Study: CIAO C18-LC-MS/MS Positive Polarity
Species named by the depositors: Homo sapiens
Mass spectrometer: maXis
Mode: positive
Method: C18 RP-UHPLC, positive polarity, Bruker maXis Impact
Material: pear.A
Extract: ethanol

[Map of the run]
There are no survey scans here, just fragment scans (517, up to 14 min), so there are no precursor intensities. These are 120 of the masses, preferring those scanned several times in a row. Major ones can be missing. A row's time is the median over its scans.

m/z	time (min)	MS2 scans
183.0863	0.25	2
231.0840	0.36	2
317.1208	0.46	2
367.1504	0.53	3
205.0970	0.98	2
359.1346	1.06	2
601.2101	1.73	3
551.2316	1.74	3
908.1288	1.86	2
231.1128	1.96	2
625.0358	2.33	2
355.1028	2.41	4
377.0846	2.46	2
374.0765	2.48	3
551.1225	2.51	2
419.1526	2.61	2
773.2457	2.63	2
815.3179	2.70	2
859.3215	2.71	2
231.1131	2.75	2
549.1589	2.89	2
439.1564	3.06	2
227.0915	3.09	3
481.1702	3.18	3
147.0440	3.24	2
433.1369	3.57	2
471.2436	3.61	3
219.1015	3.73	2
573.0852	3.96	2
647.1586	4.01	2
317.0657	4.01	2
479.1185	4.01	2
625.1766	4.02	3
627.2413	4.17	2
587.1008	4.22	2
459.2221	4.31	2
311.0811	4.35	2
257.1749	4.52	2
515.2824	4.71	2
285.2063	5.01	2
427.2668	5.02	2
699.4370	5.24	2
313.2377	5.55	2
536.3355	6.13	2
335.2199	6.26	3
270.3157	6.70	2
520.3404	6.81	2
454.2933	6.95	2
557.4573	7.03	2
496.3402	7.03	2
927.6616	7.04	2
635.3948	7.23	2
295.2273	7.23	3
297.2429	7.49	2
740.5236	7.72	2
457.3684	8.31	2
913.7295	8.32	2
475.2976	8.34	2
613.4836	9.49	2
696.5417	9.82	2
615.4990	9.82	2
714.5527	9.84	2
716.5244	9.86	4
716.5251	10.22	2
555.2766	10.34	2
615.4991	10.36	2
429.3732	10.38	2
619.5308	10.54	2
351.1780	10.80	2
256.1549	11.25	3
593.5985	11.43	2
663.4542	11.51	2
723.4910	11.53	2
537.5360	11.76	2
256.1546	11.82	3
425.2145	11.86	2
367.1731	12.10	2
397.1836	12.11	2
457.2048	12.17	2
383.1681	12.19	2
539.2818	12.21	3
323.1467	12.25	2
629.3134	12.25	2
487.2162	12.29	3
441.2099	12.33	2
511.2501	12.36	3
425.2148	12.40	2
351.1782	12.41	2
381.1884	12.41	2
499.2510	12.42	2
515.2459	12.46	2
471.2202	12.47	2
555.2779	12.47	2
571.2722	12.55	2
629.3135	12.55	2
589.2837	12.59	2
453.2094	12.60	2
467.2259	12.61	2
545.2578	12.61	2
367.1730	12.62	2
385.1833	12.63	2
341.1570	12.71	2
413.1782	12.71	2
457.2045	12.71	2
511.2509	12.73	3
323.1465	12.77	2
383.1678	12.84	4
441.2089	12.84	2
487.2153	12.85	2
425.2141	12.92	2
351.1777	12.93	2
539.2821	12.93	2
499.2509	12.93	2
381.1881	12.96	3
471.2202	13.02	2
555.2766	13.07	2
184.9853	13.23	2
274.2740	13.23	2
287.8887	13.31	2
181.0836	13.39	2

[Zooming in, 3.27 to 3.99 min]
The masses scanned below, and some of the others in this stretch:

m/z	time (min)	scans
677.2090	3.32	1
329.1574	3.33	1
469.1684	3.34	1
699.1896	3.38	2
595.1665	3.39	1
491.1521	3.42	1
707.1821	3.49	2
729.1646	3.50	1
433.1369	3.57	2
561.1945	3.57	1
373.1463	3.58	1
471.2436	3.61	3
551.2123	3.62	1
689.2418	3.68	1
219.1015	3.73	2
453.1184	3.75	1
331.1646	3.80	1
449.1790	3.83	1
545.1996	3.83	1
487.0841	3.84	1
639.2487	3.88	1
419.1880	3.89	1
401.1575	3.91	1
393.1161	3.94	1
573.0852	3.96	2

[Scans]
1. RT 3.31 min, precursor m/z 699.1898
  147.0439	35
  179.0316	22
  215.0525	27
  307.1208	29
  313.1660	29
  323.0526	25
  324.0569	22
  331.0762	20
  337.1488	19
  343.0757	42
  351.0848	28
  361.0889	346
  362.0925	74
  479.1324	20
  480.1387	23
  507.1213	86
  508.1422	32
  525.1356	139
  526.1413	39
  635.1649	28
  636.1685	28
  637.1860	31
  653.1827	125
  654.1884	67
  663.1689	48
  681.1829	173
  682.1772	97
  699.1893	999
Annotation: Ion formula C32H36NaO16+; adduct and structure open. Confidence 0.98.
Peak formulas, by exact mass:
- 699.1893: precursor
- 653.1827: C31H34NaO14+ loss of CH2O2
- 525.1356: C25H26NaO11+ loss of C7H10O5
- 361.0889: C16H18NaO8+
- 323.0526: C16H12NaO6+
- 313.1660: C16H25O6+
- 215.0525: C7H12NaO6+
- 179.0316: C7H8NaO4+
- 147.0439: C9H7O2+

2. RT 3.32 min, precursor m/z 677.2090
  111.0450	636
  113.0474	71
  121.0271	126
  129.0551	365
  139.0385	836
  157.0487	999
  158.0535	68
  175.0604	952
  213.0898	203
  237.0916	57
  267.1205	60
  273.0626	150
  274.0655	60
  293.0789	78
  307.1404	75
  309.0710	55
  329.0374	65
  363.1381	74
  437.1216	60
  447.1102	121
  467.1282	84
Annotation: Ion C32H37O16+, likely [M+H]+ of C32H36O16; structure open. Another ion of the same compound would help confirm this. Confidence 0.91.
Peak formulas, by exact mass:
- 437.1216: C24H21O8+
- 363.1381: C26H19O2+
- 307.1404: C13H23O8+
- 237.0916: C16H13O2+
- 175.0604: C7H11O5+
- 157.0487: C7H9O4+
- 139.0385: C7H7O3+
- 129.0551: C6H9O3+
- 111.0450: C6H7O2+

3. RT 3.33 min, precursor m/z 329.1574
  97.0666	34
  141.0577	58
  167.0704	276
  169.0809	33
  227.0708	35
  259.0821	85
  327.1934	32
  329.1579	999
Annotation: Ion formula probably C15H22N4NaO3+. Another ion of the same compound would help confirm this. Confidence 0.53.
Peak formulas, by exact mass:
- 329.1579: precursor
- 167.0704: C9H11O3+ loss of C6H11N4Na
- 141.0577: C10H7N+•

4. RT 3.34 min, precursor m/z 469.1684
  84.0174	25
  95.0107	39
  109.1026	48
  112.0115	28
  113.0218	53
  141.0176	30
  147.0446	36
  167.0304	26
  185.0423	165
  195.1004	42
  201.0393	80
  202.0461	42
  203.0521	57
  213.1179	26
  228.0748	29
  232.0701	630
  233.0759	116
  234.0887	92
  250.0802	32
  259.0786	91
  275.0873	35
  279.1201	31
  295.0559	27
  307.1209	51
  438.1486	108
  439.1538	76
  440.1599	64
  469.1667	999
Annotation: Tentatively COc1cc(C=CCO)cc(OC)c1OC(CO)COC1OC(CO)C(O)C(O)C1O or a related isomer (C20H30O11, [M+Na]+). Confidence 0.61. Likely class: Organooxygen compounds.
Peak formulas, by exact mass:
- 469.1667: precursor
- 438.1486: C19H27NaO10+•
- 279.1201: C13H20NaO5+ loss of C7H10O6
- 259.0786: C9H16NaO7+
- 234.0887: C13H14O4+•
- 232.0701: C11H13NaO4+•
- 203.0521: C6H12NaO6+
- 201.0393: C8H9O6+
- 185.0423: C6H10NaO5+
- 147.0446: C9H7O2+
- 141.0176: C6H5O4+
- 113.0218: C3H6NaO3+
- 95.0107: C3H4NaO2+

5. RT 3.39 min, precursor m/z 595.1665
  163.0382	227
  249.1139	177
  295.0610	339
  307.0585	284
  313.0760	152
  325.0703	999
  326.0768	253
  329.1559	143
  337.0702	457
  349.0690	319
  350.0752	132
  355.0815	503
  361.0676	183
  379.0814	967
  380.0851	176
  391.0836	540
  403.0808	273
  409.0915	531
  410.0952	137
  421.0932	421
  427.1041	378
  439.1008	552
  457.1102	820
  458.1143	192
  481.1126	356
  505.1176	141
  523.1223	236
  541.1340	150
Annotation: Level 2: Vicenin 2 | C27H30O15 | [M+H]+ | O=c1cc(-c2ccc(O)cc2)oc2c(C3OC(CO)C(O)C(O)C3O)c(O)c(C3OC(CO)C(O)C(O)C3O)c(O)c12 Ambiguous: 5,7-dihydroxy-3-(4-hydroxyphenyl)-6,8-bis[3,4,5-trihydroxy-6-(hydroxymethyl)oxan-2-yl]chromen-4-one (O=c1c(-c2ccc(O)cc2)coc2c(C3OC(CO)C(O)C(O)C3O)c(O)c(C3OC(CO)C(O)C(O)C3O)c(O)c12) fits too.
Peak formulas, by exact mass:
- 541.1340: C27H25O12+ loss of 3 H2O
- 523.1223: C27H23O11+
- 481.1126: C25H21O10+
- 427.1041: C22H19O9+ loss of C5H12O6
- 355.0815: C19H15O7+
- 337.0702: C19H13O6+
- 325.0703: C18H13O6+
- 295.0610: C17H11O5+

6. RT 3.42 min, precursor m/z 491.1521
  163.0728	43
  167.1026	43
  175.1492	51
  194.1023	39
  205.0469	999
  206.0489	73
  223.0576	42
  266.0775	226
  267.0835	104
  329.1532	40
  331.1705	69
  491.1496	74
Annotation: Appears at about the same time as scan 4, and together they fit one molecule, C20H30O11, as [M+Na]+ there and [M+2Na-H]+ here. From this scan alone: Ion C22H28NaO11+, likely [M+Na]+ of C22H28O11; structure open. Confidence 0.95.
Candidates for C22H28O11 [M+Na]+, with the chance of each:
- 0.19 COc1cc(C(=O)C(CO)Oc2c(OC)cc(C(O)C(O)CO)cc2OC)cc(OC)c1O (in silico)
- 0.81 something else
Peak formulas, by exact mass:
- 491.1496: precursor
- 223.0576: C9H12NaO5+
- 205.0469: C9H10NaO4+
- 175.1492: C13H19+
- 163.0728: C8H12NaO2+

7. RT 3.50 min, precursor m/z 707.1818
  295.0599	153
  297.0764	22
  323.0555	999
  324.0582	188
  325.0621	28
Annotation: Ion formula probably C32H35O18+. Confidence 0.80.
Peak formulas, by exact mass:
- 323.0555: C18H11O6+
- 295.0599: C17H11O5+

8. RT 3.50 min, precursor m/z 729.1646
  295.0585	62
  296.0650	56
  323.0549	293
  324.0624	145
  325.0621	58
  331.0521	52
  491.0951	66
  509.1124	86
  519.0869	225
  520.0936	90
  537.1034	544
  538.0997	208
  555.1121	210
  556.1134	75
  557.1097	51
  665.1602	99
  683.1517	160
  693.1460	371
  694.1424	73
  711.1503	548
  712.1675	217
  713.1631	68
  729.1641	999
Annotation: Ion formula probably C32H34NaO18+. Confidence 0.59.
Candidates for C32H34O18 [M+Na]+, with the chance of each:
- 0.14 O=C(OC1CC(O)(C(=O)O)CC(O)C1O)C1=Cc2cc(O)c(O)cc2C(c2ccc(O)c(O)c2)C1C(=O)OC1CC(O)(C(=O)O)CC(O)C1O
- 0.07 O=C(C=Cc1cc(O)c2c(c1)C(C(=O)OC1CC(O)(C(=O)O)CC(O)C1O)C(c1ccc(O)c(O)c1)O2)OC1CC(O)(C(=O)O)CC(O)C1O
- 0.05 O=C(C=Cc1cc(O)c2c(c1)C(c1ccc(O)c(O)c1)C(C(=O)OC1CC(O)(C(=O)O)CC(O)C1O)O2)OC1CC(O)(C(=O)O)CC(O)C1O
- 0.04 O=C(C=Cc1cc(O)c(O)c(-c2cc(C=CC(=O)OC3CC(O)(C(=O)O)CC(O)C3O)cc(O)c2O)c1)OC1CC(O)(C(=O)O)CC(O)C1O
- 0.03 O=C(C=Cc1ccc(O)c2c1C(C(=O)OC1CC(O)(C(=O)O)CC(O)C1O)C(c1ccc(O)c(O)c1)O2)OC1CC(O)(C(=O)O)CC(O)C1O
- 0.67 something else
Peak formulas, by exact mass:
- 729.1641: precursor
- 711.1503: C32H32NaO17+ loss of H2O
- 324.0624: C18H12O6+•
- 323.0549: C18H11O6+
- 296.0650: C15H13NaO5+•
- 295.0585: C15H12NaO5+

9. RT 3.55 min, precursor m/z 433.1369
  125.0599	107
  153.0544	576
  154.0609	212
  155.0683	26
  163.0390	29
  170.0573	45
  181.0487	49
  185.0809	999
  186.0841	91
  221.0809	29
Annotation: Ion C18H25O12+, likely [M+H]+ of C18H24O12; structure open. Confidence 0.96.
Candidates for C18H24O12 [M+H]+, with the chance of each:
- 0.23 COc1cc(OC2OC(COC(=O)CC(=O)O)C(O)C(O)C2O)cc(OC)c1OC (in silico)
- 0.77 something else
Peak formulas, by exact mass:
- 185.0809: C9H13O4+
- 181.0487: C9H9O4+
- 153.0544: C8H9O3+
- 125.0599: C7H9O2+

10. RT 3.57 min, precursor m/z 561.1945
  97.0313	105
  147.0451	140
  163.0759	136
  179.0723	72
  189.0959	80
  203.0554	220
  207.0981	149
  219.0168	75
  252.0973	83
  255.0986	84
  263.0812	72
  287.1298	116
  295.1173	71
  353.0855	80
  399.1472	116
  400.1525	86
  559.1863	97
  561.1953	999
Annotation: Ion formula probably C26H34NaO12+. A better scan would help confirm this. Confidence 0.77.
Peak formulas, by exact mass:
- 561.1953: precursor
- 400.1525: C22H24O7+•
- 295.1173: C15H19O6+
- 255.0986: C14H16NaO3+
- 203.0554: C8H11O6+
- 163.0759: C10H11O2+
- 147.0451: C9H7O2+

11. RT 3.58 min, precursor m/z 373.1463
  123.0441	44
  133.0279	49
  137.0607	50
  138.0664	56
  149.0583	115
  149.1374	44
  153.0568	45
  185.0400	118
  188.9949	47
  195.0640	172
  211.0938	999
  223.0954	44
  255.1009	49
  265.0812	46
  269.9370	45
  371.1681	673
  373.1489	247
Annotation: Neutral losses: C6H10O5 to 211.0938. Low-mass fragments fit 138.0664 C6H8N3O+. No formula scored well. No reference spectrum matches.

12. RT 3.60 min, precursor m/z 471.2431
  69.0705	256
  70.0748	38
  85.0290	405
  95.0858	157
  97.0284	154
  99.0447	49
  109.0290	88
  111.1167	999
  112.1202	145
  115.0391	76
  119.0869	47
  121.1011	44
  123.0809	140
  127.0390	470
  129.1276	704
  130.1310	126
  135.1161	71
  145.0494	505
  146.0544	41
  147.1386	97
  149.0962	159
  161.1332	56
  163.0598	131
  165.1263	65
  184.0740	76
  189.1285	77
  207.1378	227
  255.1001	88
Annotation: Tentatively CC(C)CCC(O)CCOC1OC(CO)C(O)C(O)C1OC1OC(CO)C(O)C(O)C1O or a related isomer (C20H38O12, [M+H]+). Confidence 0.65. Likely class: Fatty Acyls.
Peak formulas, by exact mass:
- 207.1378: C13H19O2+
- 163.0598: C6H11O5+
- 161.1332: C12H17+
- 149.0962: C10H13O+
- 147.1386: C8H19O2+
- 145.0494: C6H9O4+
- 135.1161: C10H15+
- 129.1276: C8H17O+
- 127.0390: C6H7O3+
- 123.0809: C8H11O+
- 121.1011: C9H13+
- 115.0391: C5H7O3+
- 111.1167: C8H15+
- 109.0290: C6H5O2+
- 99.0447: C5H7O2+
- 97.0284: C5H5O2+
- 95.0858: C7H11+
- 85.0290: C4H5O2+
- 69.0705: C5H9+

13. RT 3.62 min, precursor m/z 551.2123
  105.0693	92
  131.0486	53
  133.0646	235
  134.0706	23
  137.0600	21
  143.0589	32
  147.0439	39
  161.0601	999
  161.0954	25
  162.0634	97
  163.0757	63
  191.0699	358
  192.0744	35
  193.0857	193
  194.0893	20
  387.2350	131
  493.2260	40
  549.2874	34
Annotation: Level 3: related to the [M+H-H2O]+ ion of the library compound, COc1ccc(C(OC2OC(CO)C(O)C(O)C2O)C(CO)Oc2ccc(C=CCO)cc2OC)cc1O, with +CH2O (+30.0106 Da). Ion formula C27H35O12+. The link is tentative.
Peak formulas, by exact mass:
- 193.0857: C11H13O3+
- 191.0699: C11H11O3+
- 163.0757: C10H11O2+
- 161.0601: C10H9O2+
- 147.0439: C9H7O2+
- 133.0646: C9H9O+
- 131.0486: C9H7O+
- 105.0693: C8H9+

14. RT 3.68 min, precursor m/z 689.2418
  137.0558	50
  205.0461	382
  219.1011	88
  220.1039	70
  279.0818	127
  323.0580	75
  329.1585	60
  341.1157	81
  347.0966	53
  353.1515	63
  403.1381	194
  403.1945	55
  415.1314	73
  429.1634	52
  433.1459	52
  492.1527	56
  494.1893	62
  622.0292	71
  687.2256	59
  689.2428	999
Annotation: Ion C32H42NaO15+, likely [M+Na]+ of C32H42O15; structure open. Confidence 0.83. Likely class: Lignan glycosides. Another ion of the same compound would help confirm this.
Peak formulas, by exact mass:
- 689.2428: precursor
- 494.1893: C26H31NaO8+•
- 433.1459: C20H26NaO9+
- 353.1515: C23H22NaO2+
- 323.0580: C9H16NaO11+
- 279.0818: C21H11O+
- 219.1011: C13H15O3+

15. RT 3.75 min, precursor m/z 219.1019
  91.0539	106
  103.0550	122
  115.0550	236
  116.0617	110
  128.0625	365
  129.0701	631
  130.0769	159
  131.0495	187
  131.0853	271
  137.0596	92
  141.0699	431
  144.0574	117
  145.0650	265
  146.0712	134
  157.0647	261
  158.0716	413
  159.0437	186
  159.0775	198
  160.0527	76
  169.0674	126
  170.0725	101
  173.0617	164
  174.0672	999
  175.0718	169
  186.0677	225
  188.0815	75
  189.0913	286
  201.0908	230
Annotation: Ion formula C13H15O3+; adduct and structure open. Confidence 1.00.
Peak formulas, by exact mass:
- 201.0908: C13H13O2+ loss of H2O
- 189.0913: C12H13O2+ loss of CH2O
- 186.0677: C12H10O2+•
- 174.0672: C11H10O2+•
- 170.0725: C12H10O+•
- 159.0437: C10H7O2+ loss of C3H8O
- 157.0647: C11H9O+ loss of C2H6O2
- 145.0650: C10H9O+ loss of C3H6O2
- 144.0574: C10H8O+•
- 141.0699: C11H9+ loss of C2H6O3
- 131.0853: C10H11+ loss of C3H4O3
- 131.0495: C9H7O+ loss of C4H8O2
- 130.0769: C10H10+•
- 129.0701: C10H9+ loss of C3H6O3
- 128.0625: C10H8+•
- 116.0617: C9H8+•
- 115.0550: C9H7+ loss of C4H8O3
- 103.0550: C8H7+ loss of C5H8O3
- 91.0539: C7H7+ loss of C6H8O3

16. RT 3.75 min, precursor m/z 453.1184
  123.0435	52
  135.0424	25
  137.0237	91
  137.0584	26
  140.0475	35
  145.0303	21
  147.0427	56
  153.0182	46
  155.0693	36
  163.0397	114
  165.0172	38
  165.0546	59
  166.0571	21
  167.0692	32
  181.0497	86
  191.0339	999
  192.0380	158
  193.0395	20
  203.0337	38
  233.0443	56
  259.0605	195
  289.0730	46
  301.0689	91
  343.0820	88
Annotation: [M+H]+ of C24H20O9; best candidate, uncertain: Cinchonain-Ib, O=C1CC(c2ccc(O)c(O)c2)c2c(cc(O)c3c2OC(c2ccc(O)c(O)c2)C(O)C3)O1. Confidence 0.63. Likely class: Flavonoids.
Candidates for C24H20O9 [M+H]+, with the chance of each:
- 0.63 Cinchonain-Ib, O=C1CC(c2ccc(O)c(O)c2)c2c(cc(O)c3c2OC(c2ccc(O)c(O)c2)C(O)C3)O1
- 0.05 cinchonain Id, O=C1CC(c2ccc(O)c(O)c2)c2c(O)cc3c(c2O1)CC(O)C(c1ccc(O)c(O)c1)O3
- 0.04 O=C1CC(c2ccc(O)c(O)c2)c2c(cc3c(c2O)CC(O)C(c2ccc(O)c(O)c2)O3)O1
- 0.28 something else
Peak formulas, by exact mass:
- 343.0820: C18H15O7+ loss of C6H6O2
- 259.0605: C14H11O5+ loss of C10H10O4
- 233.0443: C12H9O5+
- 191.0339: C10H7O4+
- 181.0497: C9H9O4+
- 165.0546: C9H9O3+
- 163.0397: C9H7O3+
- 153.0182: C7H5O4+
- 137.0237: C7H5O3+

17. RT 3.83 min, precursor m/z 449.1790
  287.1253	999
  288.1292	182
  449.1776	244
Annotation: Ion C21H30NaO9+, likely [M+Na]+ of C21H30O9; structure open. A better scan would help confirm this. Confidence 0.86.
Peak formulas, by exact mass:
- 449.1776: precursor
- 287.1253: C15H20NaO4+ loss of C6H10O5

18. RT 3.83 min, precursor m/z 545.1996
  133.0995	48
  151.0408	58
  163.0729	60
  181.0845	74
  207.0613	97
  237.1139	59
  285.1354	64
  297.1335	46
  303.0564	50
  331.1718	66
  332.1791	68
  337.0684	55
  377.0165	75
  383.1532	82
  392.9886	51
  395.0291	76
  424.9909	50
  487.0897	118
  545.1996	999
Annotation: Ion formula probably C26H34NaO11+.

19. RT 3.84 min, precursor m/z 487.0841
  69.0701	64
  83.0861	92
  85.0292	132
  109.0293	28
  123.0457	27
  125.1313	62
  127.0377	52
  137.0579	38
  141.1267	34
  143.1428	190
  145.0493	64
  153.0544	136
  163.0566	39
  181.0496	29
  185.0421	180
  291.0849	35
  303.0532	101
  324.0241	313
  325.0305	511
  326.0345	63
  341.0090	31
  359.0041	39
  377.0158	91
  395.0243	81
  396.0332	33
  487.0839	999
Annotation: Hyperoside, O=c1c(OC2OC(CO)C(O)C(O)C2O)c(-c2ccc(O)c(O)c2)oc2cc(O)cc(O)c12 or a close isomer (C21H20O12, [M+Na]+). Confidence 0.97. Likely class: Flavonoids.
Candidates for C21H20O12 [M+Na]+, with the chance of each:
- 0.30 Hyperoside, O=c1c(OC2OC(CO)C(O)C(O)C2O)c(-c2ccc(O)c(O)c2)oc2cc(O)cc(O)c12
- 0.08 Isoquercitroside, O=c1c(OC2OC(C(O)CO)C(O)C2O)c(-c2ccc(O)c(O)c2)oc2cc(O)cc(O)c12
- 0.62 something else
Peak formulas, by exact mass:
- 487.0839: precursor
- 377.0158: C16H9O11+ loss of C5H11NaO
- 325.0305: C15H10NaO7+ loss of C6H10O5
- 324.0241: C15H9NaO7+•
- 291.0849: C13H16NaO6+ loss of C8H4O6
- 185.0421: C6H10NaO5+
- 181.0496: C9H9O4+
- 153.0544: C8H9O3+
- 145.0493: C6H9O4+
- 109.0293: C6H5O2+
- 85.0292: C4H5O2+
- 83.0861: C6H11+
- 69.0701: C5H9+

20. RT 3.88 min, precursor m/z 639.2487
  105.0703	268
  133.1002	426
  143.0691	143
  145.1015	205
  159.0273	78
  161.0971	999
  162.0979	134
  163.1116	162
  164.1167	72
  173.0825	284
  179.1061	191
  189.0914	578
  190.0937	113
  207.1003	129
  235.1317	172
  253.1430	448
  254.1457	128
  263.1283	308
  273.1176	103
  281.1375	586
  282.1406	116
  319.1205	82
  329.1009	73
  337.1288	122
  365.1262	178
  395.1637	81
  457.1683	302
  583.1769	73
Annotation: Low-mass fragments fit 145.1015 C11H13+, 105.0703 C8H9+. No formula scored well. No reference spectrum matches.

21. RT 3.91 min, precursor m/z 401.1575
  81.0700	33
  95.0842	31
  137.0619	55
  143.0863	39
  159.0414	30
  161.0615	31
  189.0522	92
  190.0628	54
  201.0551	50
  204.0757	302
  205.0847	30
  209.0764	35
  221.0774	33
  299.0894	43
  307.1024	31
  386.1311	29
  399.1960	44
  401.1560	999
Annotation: Ion formula probably C20H26NaO7+. Confidence 0.89.
Candidates for C20H26O7 [M+Na]+, with the chance of each:
- 0.12 4,7,9,9'-Tetrahydroxy-3,3'-dimethoxy-8-O-4'-neolignan, COc1cc(C(O)C(CO)Oc2ccc(CCCO)cc2OC)ccc1O
- 0.03 CCc1cc(OC)c(OC(CO)C(O)c2ccc(OC)c(O)c2)c(OC)c1 (in silico)
- 0.85 something else
Peak formulas, by exact mass:
- 401.1560: precursor
- 299.0894: C15H16NaO5+ loss of C5H10O2
- 205.0847: C10H14NaO3+ loss of C10H12O4
- 204.0757: C10H13NaO3+•
- 201.0551: C12H9O3+
- 190.0628: C11H10O3+•
- 189.0522: C9H10NaO3+
- 159.0414: C8H8NaO2+
- 143.0863: C11H11+
- 81.0700: C6H9+

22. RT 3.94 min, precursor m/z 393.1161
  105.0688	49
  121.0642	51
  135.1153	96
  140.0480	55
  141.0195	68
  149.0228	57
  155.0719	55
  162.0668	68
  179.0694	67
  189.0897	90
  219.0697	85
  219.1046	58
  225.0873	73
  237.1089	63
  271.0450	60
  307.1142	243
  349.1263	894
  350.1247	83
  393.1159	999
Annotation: Ion C17H22NaO9+, likely [M+Na]+ of C17H22O9; structure open. Confidence 0.93.
Candidates for C17H22O9 [M+Na]+, with the chance of each:
- 0.16 O=C(O)CC(=O)OCC1OC(OCCc2ccccc2)C(O)C(O)C1O (in silico)
- 0.84 something else
Peak formulas, by exact mass:
- 393.1159: precursor
- 349.1263: C16H22NaO7+ loss of CO2
- 307.1142: C14H20NaO6+ loss of C3H2O3
- 271.0450: C11H11O8+ loss of C6H11NaO
- 189.0897: C10H14NaO2+
- 179.0694: C10H11O3+
- 149.0228: C8H5O3+
- 121.0642: C8H9O+

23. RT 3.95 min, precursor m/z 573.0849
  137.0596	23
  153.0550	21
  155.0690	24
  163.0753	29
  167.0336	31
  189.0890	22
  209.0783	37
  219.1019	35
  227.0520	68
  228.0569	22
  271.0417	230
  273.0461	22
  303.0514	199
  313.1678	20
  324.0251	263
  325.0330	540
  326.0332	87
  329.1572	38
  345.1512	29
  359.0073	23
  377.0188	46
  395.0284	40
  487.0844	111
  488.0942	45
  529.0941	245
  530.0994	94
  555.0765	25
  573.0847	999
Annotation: [M+Na]+ of C24H22O15. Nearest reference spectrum Quercetin 3-O-malonylglucoside, OC1C(Oc2c(-c3ccc(O)c(O)c3)oc3cc(O)cc(O)c3c2=O)OC(COC(=O)CC(=O)O)C(O)C1O; the fit is partial, so an isomer is as likely.
Peak formulas, by exact mass:
- 573.0847: precursor
- 555.0765: C24H20NaO14+ loss of H2O
- 529.0941: C23H22NaO13+ loss of CO2
- 487.0844: C21H20NaO12+ loss of C3H2O3
- 303.0514: C15H11O7+
- 271.0417: C9H12NaO8+
- 227.0520: C8H12NaO6+
- 167.0336: C8H7O4+

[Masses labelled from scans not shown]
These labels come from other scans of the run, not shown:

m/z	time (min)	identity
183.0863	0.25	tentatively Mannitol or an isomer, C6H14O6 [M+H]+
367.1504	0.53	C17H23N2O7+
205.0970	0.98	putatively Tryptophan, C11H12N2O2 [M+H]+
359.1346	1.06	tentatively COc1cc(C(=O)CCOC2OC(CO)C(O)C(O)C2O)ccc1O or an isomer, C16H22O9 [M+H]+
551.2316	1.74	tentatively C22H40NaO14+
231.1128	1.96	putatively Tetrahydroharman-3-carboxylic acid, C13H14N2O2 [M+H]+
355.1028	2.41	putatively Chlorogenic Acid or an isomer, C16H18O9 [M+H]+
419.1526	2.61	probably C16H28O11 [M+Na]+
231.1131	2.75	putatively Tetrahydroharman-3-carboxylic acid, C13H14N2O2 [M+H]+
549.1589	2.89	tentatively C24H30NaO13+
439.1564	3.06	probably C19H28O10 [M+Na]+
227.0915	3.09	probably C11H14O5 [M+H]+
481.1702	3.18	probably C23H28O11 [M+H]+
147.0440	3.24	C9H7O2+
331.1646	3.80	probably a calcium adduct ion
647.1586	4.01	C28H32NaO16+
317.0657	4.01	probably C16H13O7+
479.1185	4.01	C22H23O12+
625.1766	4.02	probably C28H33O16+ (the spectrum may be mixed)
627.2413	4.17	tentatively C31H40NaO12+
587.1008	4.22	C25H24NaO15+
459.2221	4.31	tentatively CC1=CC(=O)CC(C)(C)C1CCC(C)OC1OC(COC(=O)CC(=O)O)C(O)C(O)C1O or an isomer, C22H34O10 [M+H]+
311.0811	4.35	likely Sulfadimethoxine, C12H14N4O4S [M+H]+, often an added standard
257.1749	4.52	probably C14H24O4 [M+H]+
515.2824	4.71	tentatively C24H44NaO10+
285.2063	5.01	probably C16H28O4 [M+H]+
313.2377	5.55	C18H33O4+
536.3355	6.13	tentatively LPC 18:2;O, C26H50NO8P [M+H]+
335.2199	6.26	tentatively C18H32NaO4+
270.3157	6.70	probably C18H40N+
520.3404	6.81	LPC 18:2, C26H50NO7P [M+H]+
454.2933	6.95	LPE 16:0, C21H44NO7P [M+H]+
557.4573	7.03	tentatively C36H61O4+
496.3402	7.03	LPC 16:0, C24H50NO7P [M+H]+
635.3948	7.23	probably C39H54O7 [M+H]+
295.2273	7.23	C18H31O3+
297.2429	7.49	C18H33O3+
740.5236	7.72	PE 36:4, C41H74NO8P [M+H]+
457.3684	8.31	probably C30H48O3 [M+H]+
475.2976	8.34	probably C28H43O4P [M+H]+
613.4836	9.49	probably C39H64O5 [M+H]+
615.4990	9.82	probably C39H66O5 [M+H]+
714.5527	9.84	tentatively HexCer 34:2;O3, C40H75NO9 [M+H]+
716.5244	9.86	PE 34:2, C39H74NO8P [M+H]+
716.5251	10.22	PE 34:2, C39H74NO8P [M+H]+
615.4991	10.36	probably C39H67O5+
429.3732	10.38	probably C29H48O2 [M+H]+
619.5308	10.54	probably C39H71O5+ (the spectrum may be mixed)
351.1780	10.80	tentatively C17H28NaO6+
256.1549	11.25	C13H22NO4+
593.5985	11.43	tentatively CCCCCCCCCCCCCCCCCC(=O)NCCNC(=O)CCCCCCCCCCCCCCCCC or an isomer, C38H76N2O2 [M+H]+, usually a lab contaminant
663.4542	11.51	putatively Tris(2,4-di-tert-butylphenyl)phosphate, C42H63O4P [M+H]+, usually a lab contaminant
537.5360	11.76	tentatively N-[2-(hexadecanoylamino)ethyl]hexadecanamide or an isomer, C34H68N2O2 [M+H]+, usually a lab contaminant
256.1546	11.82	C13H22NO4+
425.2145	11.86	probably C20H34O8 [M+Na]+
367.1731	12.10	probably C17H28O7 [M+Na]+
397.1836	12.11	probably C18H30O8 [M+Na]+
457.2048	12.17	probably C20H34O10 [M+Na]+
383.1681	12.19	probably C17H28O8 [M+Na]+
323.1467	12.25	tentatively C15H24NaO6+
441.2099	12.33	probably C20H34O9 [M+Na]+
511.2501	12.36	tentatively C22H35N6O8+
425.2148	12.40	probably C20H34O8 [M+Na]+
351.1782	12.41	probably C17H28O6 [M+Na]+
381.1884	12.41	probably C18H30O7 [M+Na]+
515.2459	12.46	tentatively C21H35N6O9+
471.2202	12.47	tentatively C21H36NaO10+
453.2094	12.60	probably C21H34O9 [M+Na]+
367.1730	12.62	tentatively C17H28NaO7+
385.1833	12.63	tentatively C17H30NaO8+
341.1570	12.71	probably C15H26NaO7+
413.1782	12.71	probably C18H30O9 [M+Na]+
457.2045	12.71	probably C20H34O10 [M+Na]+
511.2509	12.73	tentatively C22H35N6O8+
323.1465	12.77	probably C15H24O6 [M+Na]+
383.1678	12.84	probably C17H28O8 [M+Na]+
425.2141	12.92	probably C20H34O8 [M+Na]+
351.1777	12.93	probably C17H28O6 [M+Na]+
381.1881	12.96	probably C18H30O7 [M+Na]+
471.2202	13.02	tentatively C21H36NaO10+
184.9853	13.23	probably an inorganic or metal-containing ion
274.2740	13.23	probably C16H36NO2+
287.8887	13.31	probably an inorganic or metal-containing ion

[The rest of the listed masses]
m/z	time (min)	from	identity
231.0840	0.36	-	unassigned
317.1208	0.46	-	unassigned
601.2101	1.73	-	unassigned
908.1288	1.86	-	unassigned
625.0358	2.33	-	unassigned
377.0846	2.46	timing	probably [M+Na]+ of the molecule that gives 355.1028 (putatively Chlorogenic Acid or an isomer)
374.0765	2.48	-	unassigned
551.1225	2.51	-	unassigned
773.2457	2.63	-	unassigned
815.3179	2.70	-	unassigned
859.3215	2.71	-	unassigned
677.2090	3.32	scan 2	probably C32H36O16 [M+H]+
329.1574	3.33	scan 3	tentatively C15H22N4NaO3+
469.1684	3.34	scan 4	tentatively COc1cc(C=CCO)cc(OC)c1OC(CO)COC1OC(CO)C(O)C(O)C1O or an isomer, C20H30O11 [M+Na]+
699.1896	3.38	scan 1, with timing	probably [M+Na]+ of the molecule that gives 677.2090 (C32H36O16)
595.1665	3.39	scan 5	putatively Vicenin 2 or an isomer, C27H30O15 [M+H]+
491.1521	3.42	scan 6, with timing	probably C22H28O11 [M+Na]+, though it may just be [M+2Na-H]+ of the molecule that gives 469.1684 (C20H30O11)
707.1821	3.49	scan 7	tentatively C32H35O18+
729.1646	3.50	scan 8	tentatively C32H34NaO18+
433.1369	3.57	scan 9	probably C18H24O12 [M+H]+
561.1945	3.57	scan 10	tentatively C26H34NaO12+
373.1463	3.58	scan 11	unassigned
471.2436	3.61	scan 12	tentatively CC(C)CCC(O)CCOC1OC(CO)C(O)C(O)C1OC1OC(CO)C(O)C(O)C1O or an isomer, C20H38O12 [M+H]+
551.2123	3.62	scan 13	C27H35O12+
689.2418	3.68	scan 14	probably C32H42O15 [M+Na]+
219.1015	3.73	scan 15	C13H15O3+
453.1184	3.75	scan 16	tentatively Cinchonain-Ib, C24H20O9 [M+H]+
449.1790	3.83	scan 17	probably C21H30O9 [M+Na]+
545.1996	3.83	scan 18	tentatively C26H34NaO11+
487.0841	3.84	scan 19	Hyperoside or an isomer, C21H20O12 [M+Na]+
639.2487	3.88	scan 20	unassigned
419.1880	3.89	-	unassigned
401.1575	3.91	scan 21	tentatively C20H26NaO7+
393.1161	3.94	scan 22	probably C17H22O9 [M+Na]+
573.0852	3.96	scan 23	tentatively Quercetin 3-O-malonylglucoside or an isomer, C24H22O15 [M+Na]+
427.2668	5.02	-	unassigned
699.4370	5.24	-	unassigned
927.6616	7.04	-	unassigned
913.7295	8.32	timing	probably [2M+H]+ of the molecule that gives 457.3684 (C30H48O3)
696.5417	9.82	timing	probably [M+H-H2O]+ of the molecule that gives 714.5527 (tentatively HexCer 34:2;O3)
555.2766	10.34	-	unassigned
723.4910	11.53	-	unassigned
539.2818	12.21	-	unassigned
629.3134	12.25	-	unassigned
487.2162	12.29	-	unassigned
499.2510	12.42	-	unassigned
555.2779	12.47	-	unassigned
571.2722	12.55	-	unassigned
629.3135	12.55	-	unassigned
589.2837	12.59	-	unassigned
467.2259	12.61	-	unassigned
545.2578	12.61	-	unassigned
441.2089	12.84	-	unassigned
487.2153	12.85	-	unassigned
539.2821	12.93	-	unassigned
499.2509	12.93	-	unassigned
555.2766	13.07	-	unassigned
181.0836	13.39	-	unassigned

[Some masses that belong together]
- At 2.41 min, 2 masses probably come from one molecule, putatively Chlorogenic Acid or an isomer (C16H18O9): 355.1028 [M+H]+ and 377.0846 [M+Na]+.
- At 3.32 min, 2 masses probably come from one molecule, C32H36O16: 677.2090 [M+H]+ and 699.1896 [M+Na]+.
- At 8.31 min, 2 masses probably come from one molecule, C30H48O3: 457.3684 [M+H]+ and 913.7295 [2M+H]+.
- At 9.84 min, 2 masses probably come from one molecule, tentatively HexCer 34:2;O3 (C40H75NO9): 714.5527 [M+H]+ and 696.5417 [M+H-H2O]+.